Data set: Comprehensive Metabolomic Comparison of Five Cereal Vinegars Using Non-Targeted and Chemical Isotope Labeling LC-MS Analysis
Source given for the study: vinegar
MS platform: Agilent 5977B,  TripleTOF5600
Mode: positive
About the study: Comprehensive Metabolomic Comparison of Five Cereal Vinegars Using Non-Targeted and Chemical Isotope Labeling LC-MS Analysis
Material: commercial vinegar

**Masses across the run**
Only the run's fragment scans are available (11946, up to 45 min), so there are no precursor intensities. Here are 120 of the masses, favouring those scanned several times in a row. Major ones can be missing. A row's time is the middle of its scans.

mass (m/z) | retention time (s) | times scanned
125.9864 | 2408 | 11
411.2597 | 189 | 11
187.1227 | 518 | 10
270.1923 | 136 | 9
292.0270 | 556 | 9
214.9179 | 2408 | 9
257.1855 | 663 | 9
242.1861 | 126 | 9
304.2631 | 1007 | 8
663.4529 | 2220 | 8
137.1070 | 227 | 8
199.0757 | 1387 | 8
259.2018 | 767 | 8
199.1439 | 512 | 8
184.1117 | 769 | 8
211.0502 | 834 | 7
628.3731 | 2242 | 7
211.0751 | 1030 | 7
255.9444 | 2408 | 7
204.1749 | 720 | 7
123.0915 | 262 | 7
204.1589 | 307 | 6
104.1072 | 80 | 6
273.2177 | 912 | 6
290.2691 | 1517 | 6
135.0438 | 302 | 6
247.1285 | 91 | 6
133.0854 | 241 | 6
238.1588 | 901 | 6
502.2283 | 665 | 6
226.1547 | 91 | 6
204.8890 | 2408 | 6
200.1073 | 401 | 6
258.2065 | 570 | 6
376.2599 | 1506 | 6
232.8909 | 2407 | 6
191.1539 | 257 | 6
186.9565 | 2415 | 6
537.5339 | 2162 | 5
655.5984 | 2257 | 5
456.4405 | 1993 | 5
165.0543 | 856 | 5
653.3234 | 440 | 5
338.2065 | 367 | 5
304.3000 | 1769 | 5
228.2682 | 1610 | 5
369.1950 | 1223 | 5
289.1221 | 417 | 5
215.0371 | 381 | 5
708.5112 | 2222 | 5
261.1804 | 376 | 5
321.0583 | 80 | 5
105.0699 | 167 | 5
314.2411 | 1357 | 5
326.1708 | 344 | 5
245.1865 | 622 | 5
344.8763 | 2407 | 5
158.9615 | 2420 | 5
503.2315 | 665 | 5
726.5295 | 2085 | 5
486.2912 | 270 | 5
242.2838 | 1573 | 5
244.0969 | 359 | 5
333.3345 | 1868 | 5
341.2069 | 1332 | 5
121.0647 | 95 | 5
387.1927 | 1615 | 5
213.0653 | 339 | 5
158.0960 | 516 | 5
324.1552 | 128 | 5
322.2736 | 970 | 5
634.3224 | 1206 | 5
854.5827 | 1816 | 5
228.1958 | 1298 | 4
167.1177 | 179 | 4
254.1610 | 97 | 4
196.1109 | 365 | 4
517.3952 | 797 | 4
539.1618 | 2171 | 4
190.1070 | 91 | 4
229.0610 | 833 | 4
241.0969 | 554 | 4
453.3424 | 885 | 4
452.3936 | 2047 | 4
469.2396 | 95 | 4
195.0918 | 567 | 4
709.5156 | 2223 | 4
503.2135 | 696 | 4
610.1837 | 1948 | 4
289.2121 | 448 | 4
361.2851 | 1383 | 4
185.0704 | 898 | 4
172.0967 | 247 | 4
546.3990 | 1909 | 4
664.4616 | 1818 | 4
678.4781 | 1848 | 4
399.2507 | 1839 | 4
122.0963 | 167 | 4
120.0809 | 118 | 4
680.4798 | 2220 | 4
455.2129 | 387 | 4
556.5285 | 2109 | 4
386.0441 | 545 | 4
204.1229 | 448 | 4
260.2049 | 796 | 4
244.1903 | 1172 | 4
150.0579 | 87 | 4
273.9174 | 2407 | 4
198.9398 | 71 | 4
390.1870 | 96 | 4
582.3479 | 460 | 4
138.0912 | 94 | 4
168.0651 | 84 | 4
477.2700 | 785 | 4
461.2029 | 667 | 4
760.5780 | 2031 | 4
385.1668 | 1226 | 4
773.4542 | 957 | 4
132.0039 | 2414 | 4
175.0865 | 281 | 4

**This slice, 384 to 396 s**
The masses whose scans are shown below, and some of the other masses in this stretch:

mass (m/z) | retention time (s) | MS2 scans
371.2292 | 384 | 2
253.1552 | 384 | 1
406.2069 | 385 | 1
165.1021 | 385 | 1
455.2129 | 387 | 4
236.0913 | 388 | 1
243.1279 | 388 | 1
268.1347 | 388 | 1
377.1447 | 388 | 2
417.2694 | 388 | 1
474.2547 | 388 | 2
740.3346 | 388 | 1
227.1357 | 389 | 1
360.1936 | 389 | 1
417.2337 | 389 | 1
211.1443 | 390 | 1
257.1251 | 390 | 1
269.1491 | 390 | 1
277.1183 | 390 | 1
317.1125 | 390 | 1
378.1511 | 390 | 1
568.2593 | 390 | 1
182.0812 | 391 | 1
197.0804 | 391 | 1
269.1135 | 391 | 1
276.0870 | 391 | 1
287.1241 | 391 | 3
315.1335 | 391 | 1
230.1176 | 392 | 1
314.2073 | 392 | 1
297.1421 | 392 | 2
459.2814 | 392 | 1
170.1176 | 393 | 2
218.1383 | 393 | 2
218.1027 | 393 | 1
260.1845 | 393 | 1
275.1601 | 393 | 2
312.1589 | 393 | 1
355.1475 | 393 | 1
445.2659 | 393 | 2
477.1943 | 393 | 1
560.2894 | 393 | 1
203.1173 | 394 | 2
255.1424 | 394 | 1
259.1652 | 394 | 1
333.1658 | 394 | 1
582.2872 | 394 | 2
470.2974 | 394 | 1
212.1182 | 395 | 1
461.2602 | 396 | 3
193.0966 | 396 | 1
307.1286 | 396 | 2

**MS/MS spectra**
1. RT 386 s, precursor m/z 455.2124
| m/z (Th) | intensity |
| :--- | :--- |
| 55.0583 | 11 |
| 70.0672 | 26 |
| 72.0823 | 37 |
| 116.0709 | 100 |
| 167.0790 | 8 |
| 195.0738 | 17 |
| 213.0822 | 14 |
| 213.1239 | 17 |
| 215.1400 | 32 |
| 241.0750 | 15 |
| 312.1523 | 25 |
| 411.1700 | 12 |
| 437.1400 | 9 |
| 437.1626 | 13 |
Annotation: C20H31N4O8+; most likely C20H30N4O8 as [M+H]+. No structure assigned. (p = 0.72). Class: Carboxylic acids and derivatives.
Structure candidates for C20H32N4O9 [M+H-H2O]+, most likely first:
  CC(C)C(NC(=O)C(CCC(=O)O)NC(=O)C(N)CCC(=O)O)C(=O)N1CCCC1C(=O)O (in silico) 0.18
  other 0.82
Peak assignments:
  m/z 241.0750 C17H9N2+
  m/z 215.1400 C10H19N2O3+
  m/z 213.1239 C10H17N2O3+
  m/z 213.0822 C4H13N4O6+
  m/z 195.0738 C4H11N4O5+
  m/z 116.0709 C5H10NO2+

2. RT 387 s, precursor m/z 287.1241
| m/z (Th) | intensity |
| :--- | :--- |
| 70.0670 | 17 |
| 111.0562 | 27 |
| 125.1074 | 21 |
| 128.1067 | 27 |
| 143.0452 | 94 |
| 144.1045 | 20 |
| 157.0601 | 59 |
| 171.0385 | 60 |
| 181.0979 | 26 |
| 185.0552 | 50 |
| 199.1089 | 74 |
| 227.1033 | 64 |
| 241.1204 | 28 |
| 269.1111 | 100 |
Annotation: Neutral losses: CH2O2 to 241.1204, C2H4O2 to 227.1033. Low-mass fragments fit 143.0452 C5H7N2O3+, 125.1074 C7H13N2+, 111.0562 C5H7N2O+. No confident formula. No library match.

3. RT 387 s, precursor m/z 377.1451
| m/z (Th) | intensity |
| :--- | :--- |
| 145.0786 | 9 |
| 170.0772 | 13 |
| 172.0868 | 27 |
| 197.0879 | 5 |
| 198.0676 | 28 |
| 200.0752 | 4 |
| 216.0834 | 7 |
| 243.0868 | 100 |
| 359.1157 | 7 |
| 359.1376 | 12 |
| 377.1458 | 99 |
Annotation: [M+H]+ of C17H20N4O6. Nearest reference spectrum Riboflavin, Cc1cc2nc3c(=O)[nH]c(=O)nc-3n(CC(O)C(O)C(O)CO)c2cc1C; the fit is partial, so an isomer is as likely. (Organoheterocyclic compounds > Pteridines and derivatives).
Peak assignments:
  m/z 377.1458 precursor
  m/z 359.1376 C17H19N4O5+
  m/z 198.0676 C11H8N3O+
  m/z 172.0868 C10H10N3+

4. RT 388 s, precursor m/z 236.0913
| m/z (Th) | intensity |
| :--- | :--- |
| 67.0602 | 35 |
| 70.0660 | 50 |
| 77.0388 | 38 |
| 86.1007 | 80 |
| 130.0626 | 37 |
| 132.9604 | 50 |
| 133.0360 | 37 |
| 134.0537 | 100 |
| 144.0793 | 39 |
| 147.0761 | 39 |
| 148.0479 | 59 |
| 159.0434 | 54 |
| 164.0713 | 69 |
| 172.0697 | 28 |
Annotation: Low-mass fragments fit 77.0388 C6H5+, 70.0660 C4H8N+. Possible markers: 70.0660 (proline immonium). No confident formula. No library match.

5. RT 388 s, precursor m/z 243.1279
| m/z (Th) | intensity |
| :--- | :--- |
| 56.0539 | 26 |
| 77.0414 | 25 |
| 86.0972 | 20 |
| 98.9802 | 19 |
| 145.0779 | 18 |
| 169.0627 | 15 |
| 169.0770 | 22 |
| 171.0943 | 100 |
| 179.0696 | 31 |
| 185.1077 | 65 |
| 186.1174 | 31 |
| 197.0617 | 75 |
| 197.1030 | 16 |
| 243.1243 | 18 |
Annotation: Low-mass fragments fit 86.0972 C5H12N+. No confident formula. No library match.

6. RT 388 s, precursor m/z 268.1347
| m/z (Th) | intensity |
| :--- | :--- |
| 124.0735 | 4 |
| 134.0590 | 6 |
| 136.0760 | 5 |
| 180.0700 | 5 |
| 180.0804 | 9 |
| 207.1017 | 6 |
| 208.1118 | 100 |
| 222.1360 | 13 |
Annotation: Tentative formulas, best first: C17H18NO2+, score 0.30. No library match.

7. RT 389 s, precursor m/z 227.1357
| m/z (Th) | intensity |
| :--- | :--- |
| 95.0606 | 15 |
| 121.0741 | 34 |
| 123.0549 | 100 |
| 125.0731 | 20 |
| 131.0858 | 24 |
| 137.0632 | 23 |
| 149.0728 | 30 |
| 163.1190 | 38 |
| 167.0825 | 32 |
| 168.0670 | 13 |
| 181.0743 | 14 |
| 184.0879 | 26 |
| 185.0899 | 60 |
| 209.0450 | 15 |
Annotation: Neutral losses: C3H6 to 185.0899. No confident formula. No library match.

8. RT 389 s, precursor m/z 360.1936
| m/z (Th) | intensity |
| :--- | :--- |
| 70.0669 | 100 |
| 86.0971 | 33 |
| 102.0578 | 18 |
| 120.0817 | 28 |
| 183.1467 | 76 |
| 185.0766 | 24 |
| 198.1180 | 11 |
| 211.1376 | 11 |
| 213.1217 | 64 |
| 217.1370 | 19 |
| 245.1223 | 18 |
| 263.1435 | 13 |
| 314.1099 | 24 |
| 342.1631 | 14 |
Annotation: Low-mass fragments fit 120.0817 C8H10N+, 86.0971 C5H12N+. Possible markers: 120.0817 (phenylalanine immonium), 86.0971 (leucine or isoleucine immonium). No confident formula. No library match.

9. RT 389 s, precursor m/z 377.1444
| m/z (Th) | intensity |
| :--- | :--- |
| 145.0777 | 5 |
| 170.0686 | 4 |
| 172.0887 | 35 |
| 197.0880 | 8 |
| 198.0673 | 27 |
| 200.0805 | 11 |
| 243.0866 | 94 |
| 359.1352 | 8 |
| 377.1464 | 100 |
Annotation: [M+H]+ of C17H20N4O6. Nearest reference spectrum Riboflavin, Cc1cc2nc3c(=O)[nH]c(=O)nc-3n(CC(O)C(O)C(O)CO)c2cc1C; the fit is partial, so an isomer is as likely. Belongs to Pteridines and derivatives.
Peak assignments:
  m/z 377.1464 precursor
  m/z 359.1352 C17H19N4O5+
  m/z 200.0805 C8H12N2O4+•
  m/z 198.0673 C11H8N3O+
  m/z 172.0887 C12H12O+•

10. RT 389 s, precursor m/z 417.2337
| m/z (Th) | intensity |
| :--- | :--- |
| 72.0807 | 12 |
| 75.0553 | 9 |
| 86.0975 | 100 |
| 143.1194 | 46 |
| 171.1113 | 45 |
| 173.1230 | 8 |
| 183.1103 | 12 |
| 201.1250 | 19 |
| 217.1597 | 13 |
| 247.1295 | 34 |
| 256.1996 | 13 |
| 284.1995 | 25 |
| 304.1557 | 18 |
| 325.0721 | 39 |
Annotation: Ion formula probably C18H33N4O7+. (p = 0.64).
Peak assignments:
  m/z 304.1557 C17H22NO4+
  m/z 247.1295 C10H19N2O5+
  m/z 217.1597 C15H21O+
  m/z 201.1250 C9H17N2O3+
  m/z 183.1103 C4H15N4O4+
  m/z 143.1194 C7H15N2O+
  m/z 86.0975 C5H12N+
  m/z 75.0553 C2H7N2O+
  m/z 72.0807 C4H10N+

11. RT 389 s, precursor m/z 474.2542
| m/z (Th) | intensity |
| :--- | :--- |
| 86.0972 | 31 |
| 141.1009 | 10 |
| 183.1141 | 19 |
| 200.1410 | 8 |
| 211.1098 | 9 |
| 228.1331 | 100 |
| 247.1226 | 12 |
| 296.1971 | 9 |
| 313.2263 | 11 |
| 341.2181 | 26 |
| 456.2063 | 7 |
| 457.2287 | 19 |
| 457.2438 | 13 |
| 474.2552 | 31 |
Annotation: Neutral losses: NH3 to 457.2287. Low-mass fragments fit 86.0972 C5H12N+. Possible markers: 86.0972 (leucine or isoleucine immonium). No confident formula. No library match.

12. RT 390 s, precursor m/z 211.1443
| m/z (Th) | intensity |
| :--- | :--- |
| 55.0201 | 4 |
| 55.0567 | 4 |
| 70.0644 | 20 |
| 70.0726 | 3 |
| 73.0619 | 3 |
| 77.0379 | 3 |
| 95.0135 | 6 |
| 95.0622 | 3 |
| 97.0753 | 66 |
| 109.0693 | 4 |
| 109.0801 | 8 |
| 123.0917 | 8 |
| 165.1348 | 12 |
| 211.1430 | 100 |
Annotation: Ion formula probably C11H19N2O2+. Another ion of the same compound would help confirm this. (p = 0.71).
Peak assignments:
  m/z 211.1430 precursor
  m/z 123.0917 C7H11N2+
  m/z 97.0753 C5H9N2+
  m/z 95.0135 C5H3O2+
  m/z 77.0379 C6H5+
  m/z 70.0644 C4H8N+

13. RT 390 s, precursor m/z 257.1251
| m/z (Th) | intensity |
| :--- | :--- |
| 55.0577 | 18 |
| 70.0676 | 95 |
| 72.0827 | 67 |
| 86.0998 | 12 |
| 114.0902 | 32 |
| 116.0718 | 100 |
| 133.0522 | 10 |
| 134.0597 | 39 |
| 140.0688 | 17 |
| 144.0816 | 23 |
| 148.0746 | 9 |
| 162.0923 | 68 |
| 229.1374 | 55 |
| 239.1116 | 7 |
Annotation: Low-mass fragments fit 144.0816 C10H10N+, 116.0718 C5H10NO2+. No confident formula. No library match.

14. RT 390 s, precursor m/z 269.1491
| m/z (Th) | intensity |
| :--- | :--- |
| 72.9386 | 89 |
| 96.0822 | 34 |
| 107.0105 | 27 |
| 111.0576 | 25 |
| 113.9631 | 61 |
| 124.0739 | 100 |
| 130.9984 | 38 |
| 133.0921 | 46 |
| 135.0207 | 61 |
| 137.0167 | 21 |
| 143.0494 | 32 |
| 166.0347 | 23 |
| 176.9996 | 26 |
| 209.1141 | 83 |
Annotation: Low-mass fragments fit 96.0822 C6H10N+. No confident formula. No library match.

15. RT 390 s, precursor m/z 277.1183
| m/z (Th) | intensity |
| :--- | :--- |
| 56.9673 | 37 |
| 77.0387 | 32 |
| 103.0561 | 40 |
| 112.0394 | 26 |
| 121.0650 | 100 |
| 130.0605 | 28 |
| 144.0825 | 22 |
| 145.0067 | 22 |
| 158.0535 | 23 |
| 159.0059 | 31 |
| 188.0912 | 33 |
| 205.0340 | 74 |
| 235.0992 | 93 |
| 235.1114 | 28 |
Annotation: Low-mass fragments fit 112.0394 C5H6NO2+, 77.0387 C6H5+. No confident formula. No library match.

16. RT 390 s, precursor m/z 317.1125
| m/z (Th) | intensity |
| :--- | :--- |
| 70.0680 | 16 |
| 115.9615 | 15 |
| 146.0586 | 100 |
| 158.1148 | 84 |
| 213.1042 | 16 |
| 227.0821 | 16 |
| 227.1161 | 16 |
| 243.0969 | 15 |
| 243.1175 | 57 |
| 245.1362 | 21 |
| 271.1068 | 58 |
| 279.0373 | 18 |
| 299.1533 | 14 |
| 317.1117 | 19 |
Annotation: Ion formula probably C16H17N2O5+.

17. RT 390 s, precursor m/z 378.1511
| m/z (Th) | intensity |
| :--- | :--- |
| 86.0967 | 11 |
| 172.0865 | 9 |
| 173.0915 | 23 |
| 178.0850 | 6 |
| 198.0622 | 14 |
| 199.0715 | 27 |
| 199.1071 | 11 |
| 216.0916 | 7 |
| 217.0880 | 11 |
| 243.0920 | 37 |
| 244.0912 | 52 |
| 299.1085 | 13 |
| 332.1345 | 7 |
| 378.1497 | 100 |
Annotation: Ion formula probably C17H21N4O6+. What was isolated is the M+1 isotope of that ion.

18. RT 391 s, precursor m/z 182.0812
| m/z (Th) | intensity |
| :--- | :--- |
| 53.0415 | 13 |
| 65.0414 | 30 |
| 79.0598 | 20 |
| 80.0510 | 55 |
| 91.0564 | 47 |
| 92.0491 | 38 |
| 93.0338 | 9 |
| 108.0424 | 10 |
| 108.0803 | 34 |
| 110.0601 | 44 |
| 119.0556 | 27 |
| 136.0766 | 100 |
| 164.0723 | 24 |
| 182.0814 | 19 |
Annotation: C9H12NO3+; most likely C9H11NO3 as [M+H]+. No structure assigned.

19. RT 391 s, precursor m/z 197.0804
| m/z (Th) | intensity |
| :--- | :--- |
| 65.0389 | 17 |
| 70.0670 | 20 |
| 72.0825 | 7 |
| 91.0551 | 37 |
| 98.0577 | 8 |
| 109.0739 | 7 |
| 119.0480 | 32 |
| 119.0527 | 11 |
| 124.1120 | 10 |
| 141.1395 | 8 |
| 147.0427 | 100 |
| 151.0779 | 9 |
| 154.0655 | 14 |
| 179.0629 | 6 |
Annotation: Neutral losses: C5H8O4 to 65.0389. Low-mass fragments fit 91.0551 C7H7+, 65.0389 C5H5+. Possible markers: 91.0551 (benzyl or tropylium). No confident formula. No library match.

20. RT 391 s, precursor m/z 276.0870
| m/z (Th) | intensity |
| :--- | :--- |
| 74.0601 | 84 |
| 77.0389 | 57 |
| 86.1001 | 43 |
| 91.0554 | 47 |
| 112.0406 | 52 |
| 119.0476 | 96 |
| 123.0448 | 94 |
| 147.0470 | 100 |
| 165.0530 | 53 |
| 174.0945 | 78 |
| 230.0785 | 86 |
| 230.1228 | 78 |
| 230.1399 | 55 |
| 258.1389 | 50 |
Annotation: Ion formula probably C14H14NO5+. Much of the strong signal is not assigned to this ion.

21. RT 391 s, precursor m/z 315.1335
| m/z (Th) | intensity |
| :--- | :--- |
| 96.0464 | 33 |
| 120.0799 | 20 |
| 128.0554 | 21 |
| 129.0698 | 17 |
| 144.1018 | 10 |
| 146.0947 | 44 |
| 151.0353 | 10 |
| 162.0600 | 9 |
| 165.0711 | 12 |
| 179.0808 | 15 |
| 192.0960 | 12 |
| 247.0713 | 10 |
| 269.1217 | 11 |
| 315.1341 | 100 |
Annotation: Ion formula probably C17H19N2O4+. (p = 0.57).
Peak assignments:
  m/z 315.1341 precursor
  m/z 247.0713 C12H11N2O4+
  m/z 179.0808 C9H11N2O2+
  m/z 165.0711 C13H9+
  m/z 144.1018 C7H14NO2+
  m/z 129.0698 C10H9+
  m/z 120.0799 C8H10N+

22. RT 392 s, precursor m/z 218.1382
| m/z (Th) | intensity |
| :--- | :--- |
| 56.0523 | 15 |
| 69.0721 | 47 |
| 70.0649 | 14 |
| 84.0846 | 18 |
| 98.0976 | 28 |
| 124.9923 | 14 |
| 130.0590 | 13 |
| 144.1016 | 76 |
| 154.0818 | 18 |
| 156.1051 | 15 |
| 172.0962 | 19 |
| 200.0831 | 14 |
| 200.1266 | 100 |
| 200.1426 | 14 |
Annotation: The ion is C10H20NO4+.

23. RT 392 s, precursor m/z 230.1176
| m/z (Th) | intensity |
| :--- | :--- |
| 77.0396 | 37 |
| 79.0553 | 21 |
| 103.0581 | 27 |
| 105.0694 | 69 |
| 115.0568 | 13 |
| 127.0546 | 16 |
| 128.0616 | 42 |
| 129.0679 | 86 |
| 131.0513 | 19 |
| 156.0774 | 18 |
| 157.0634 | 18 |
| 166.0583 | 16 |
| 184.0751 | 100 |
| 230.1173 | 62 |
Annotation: Low-mass fragments fit 127.0546 C10H7+, 79.0553 C6H7+, 77.0396 C6H5+. No confident formula. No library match.

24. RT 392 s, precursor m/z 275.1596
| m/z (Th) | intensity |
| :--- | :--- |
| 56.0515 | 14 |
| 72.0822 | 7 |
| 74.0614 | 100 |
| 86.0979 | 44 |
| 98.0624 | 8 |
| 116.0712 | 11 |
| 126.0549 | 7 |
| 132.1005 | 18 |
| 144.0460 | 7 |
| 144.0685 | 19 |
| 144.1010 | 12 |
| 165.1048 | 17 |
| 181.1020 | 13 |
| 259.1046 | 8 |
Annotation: The ion is C12H23N2O5+. A better scan would help confirm this.

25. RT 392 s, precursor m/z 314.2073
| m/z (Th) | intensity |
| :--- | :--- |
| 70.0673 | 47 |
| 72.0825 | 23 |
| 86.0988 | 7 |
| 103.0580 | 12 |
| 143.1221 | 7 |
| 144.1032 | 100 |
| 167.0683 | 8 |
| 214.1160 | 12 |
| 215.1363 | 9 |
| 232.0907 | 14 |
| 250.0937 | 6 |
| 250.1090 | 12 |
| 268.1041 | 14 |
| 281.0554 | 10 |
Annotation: C15H28N3O4+; most likely C15H27N3O4 as [M+H]+. No structure assigned. Much of the strong signal is not assigned to this ion.

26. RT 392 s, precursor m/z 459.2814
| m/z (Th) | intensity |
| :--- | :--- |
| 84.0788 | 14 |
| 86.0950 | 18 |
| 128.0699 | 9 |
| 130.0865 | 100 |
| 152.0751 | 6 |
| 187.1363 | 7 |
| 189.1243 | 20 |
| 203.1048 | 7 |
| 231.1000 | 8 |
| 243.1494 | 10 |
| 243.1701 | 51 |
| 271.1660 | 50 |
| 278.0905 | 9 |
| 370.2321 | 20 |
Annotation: Ion formula probably C21H39N4O7+. (p = 0.85).
Peak assignments:
  m/z 370.2321 C18H32N3O5+
  m/z 271.1660 C13H23N2O4+
  m/z 243.1701 C12H23N2O3+
  m/z 243.1494 C15H19N2O+
  m/z 189.1243 C8H17N2O3+
  m/z 130.0865 C6H12NO2+

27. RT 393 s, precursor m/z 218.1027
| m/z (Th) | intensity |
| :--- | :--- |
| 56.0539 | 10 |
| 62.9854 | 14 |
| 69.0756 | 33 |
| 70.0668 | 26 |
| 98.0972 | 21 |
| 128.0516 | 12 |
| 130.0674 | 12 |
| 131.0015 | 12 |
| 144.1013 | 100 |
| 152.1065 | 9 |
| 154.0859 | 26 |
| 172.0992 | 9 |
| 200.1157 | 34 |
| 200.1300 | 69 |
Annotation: Low-mass fragments fit 98.0972 C6H12N+. No confident formula. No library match.

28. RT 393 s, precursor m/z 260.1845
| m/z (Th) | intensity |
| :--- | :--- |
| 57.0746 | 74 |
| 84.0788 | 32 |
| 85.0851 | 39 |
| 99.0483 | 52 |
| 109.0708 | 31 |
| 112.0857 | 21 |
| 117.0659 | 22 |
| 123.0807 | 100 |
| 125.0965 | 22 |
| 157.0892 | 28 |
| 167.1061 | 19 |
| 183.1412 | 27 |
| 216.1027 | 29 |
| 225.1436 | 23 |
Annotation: Ion formula probably C13H26NO4+.

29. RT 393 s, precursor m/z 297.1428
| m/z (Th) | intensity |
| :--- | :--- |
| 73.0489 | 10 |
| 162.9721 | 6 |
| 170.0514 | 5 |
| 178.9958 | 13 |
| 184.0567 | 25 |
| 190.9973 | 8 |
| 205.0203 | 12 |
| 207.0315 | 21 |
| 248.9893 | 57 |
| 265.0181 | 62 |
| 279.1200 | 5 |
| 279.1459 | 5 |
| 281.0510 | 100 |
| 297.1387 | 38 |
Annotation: Likely siloxane background ion. (p = 0.95)

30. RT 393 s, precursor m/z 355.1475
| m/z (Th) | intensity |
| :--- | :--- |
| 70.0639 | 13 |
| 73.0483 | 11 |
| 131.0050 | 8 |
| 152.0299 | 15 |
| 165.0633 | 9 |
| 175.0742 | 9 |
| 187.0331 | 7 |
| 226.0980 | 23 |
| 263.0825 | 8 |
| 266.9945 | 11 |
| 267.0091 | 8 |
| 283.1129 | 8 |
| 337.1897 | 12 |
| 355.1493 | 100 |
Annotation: The ion is C14H24N2NaO7+. Another ion of the same compound would help confirm this.

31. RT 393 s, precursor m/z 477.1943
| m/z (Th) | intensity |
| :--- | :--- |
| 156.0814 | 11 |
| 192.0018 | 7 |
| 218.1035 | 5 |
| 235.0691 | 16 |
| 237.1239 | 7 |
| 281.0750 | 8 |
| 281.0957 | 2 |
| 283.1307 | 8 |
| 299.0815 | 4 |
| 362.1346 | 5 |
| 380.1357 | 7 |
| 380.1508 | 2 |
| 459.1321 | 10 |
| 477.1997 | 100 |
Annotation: C20H30N4NaO8+; most likely C20H30N4O8 as [M+Na]+. No structure assigned. (p = 0.70). Class: Carboxylic acids and derivatives. Another ion of the same compound would help confirm this.
Peak assignments:
  m/z 477.1997 precursor
  m/z 380.1357 C18H22NO8+
  m/z 218.1035 C9H16NO5+
  m/z 192.0018 C5H3N3NaO4+
  m/z 156.0814 C11H10N+

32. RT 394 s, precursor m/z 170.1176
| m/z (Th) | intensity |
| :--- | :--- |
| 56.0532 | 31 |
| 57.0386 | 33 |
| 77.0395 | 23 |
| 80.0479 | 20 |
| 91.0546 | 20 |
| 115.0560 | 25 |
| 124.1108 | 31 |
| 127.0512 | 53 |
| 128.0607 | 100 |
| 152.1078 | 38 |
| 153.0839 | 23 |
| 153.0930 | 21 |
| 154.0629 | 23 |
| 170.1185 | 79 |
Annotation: C9H16NO2+; most likely C9H15NO2 as [M+H]+. No structure assigned.

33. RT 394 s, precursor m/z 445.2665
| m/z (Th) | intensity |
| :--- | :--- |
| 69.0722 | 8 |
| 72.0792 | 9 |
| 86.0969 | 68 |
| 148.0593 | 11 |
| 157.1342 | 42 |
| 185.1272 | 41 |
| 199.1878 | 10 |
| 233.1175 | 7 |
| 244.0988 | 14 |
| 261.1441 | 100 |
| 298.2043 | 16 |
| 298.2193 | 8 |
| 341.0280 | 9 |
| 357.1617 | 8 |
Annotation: C20H37N4O7+; most likely C20H36N4O7 as [M+H]+. No structure assigned. (p = 0.93).
Peak assignments:
  m/z 298.2043 C19H26N2O+•
  m/z 261.1441 C11H21N2O5+
  m/z 244.0988 C14H14NO3+
  m/z 233.1175 C14H17O3+
  m/z 157.1342 C8H17N2O+
  m/z 86.0969 C5H12N+

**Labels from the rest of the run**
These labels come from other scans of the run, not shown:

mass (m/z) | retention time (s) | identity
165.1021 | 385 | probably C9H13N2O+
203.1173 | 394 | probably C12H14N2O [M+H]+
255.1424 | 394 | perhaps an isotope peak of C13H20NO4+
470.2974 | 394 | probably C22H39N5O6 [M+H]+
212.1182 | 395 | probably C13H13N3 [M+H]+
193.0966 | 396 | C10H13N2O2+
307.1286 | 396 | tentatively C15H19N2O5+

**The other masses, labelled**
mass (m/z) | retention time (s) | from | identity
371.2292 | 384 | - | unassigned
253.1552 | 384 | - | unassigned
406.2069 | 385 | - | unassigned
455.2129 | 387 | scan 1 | probably C20H30N4O8 [M+H]+
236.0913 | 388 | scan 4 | unassigned
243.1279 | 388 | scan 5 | unassigned
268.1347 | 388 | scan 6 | unassigned
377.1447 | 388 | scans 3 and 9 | tentatively Riboflavin or an isomer, C17H20N4O6 [M+H]+
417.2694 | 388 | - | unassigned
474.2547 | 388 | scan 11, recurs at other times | unassigned (perhaps background, or a peak's tail)
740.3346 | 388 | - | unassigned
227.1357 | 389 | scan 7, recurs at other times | unassigned (perhaps background, or a peak's tail)
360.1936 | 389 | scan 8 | unassigned
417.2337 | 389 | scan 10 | tentatively C18H33N4O7+
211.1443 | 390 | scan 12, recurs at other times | tentatively C11H19N2O2+ (perhaps background, or a peak's tail)
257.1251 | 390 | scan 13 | unassigned
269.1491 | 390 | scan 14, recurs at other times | unassigned (perhaps background, or a peak's tail)
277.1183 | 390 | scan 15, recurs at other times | unassigned (perhaps background, or a peak's tail)
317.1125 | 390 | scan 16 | tentatively C16H17N2O5+
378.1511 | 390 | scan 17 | perhaps an isotope peak of C17H21N4O6+
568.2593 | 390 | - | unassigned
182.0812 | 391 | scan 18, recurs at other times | probably C9H11NO3 [M+H]+ (perhaps background, or a peak's tail)
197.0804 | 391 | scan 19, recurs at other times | unassigned (perhaps background, or a peak's tail)
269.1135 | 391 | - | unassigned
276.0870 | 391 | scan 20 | tentatively C14H14NO5+ (the spectrum may be mixed)
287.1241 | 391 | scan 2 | unassigned
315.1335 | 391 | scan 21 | tentatively C17H19N2O4+
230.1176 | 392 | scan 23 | unassigned
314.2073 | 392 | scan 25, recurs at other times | probably C15H27N3O4 [M+H]+ (the spectrum may be mixed) (perhaps background, or a peak's tail)
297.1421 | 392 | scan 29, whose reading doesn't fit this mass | unassigned
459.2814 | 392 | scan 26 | tentatively C21H39N4O7+
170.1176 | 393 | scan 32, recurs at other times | probably C9H15NO2 [M+H]+ (perhaps background, or a peak's tail)
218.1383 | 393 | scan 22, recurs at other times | probably C10H20NO4+ (perhaps background, or a peak's tail)
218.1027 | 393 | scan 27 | unassigned
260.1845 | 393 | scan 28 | tentatively C13H26NO4+
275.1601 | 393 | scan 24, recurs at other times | probably C12H23N2O5+ (perhaps background, or a peak's tail)
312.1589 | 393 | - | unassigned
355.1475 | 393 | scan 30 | probably C14H24N2NaO7+
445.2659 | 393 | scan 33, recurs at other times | probably C20H36N4O7 [M+H]+ (perhaps background, or a peak's tail)
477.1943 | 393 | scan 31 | probably C20H30N4O8 [M+Na]+
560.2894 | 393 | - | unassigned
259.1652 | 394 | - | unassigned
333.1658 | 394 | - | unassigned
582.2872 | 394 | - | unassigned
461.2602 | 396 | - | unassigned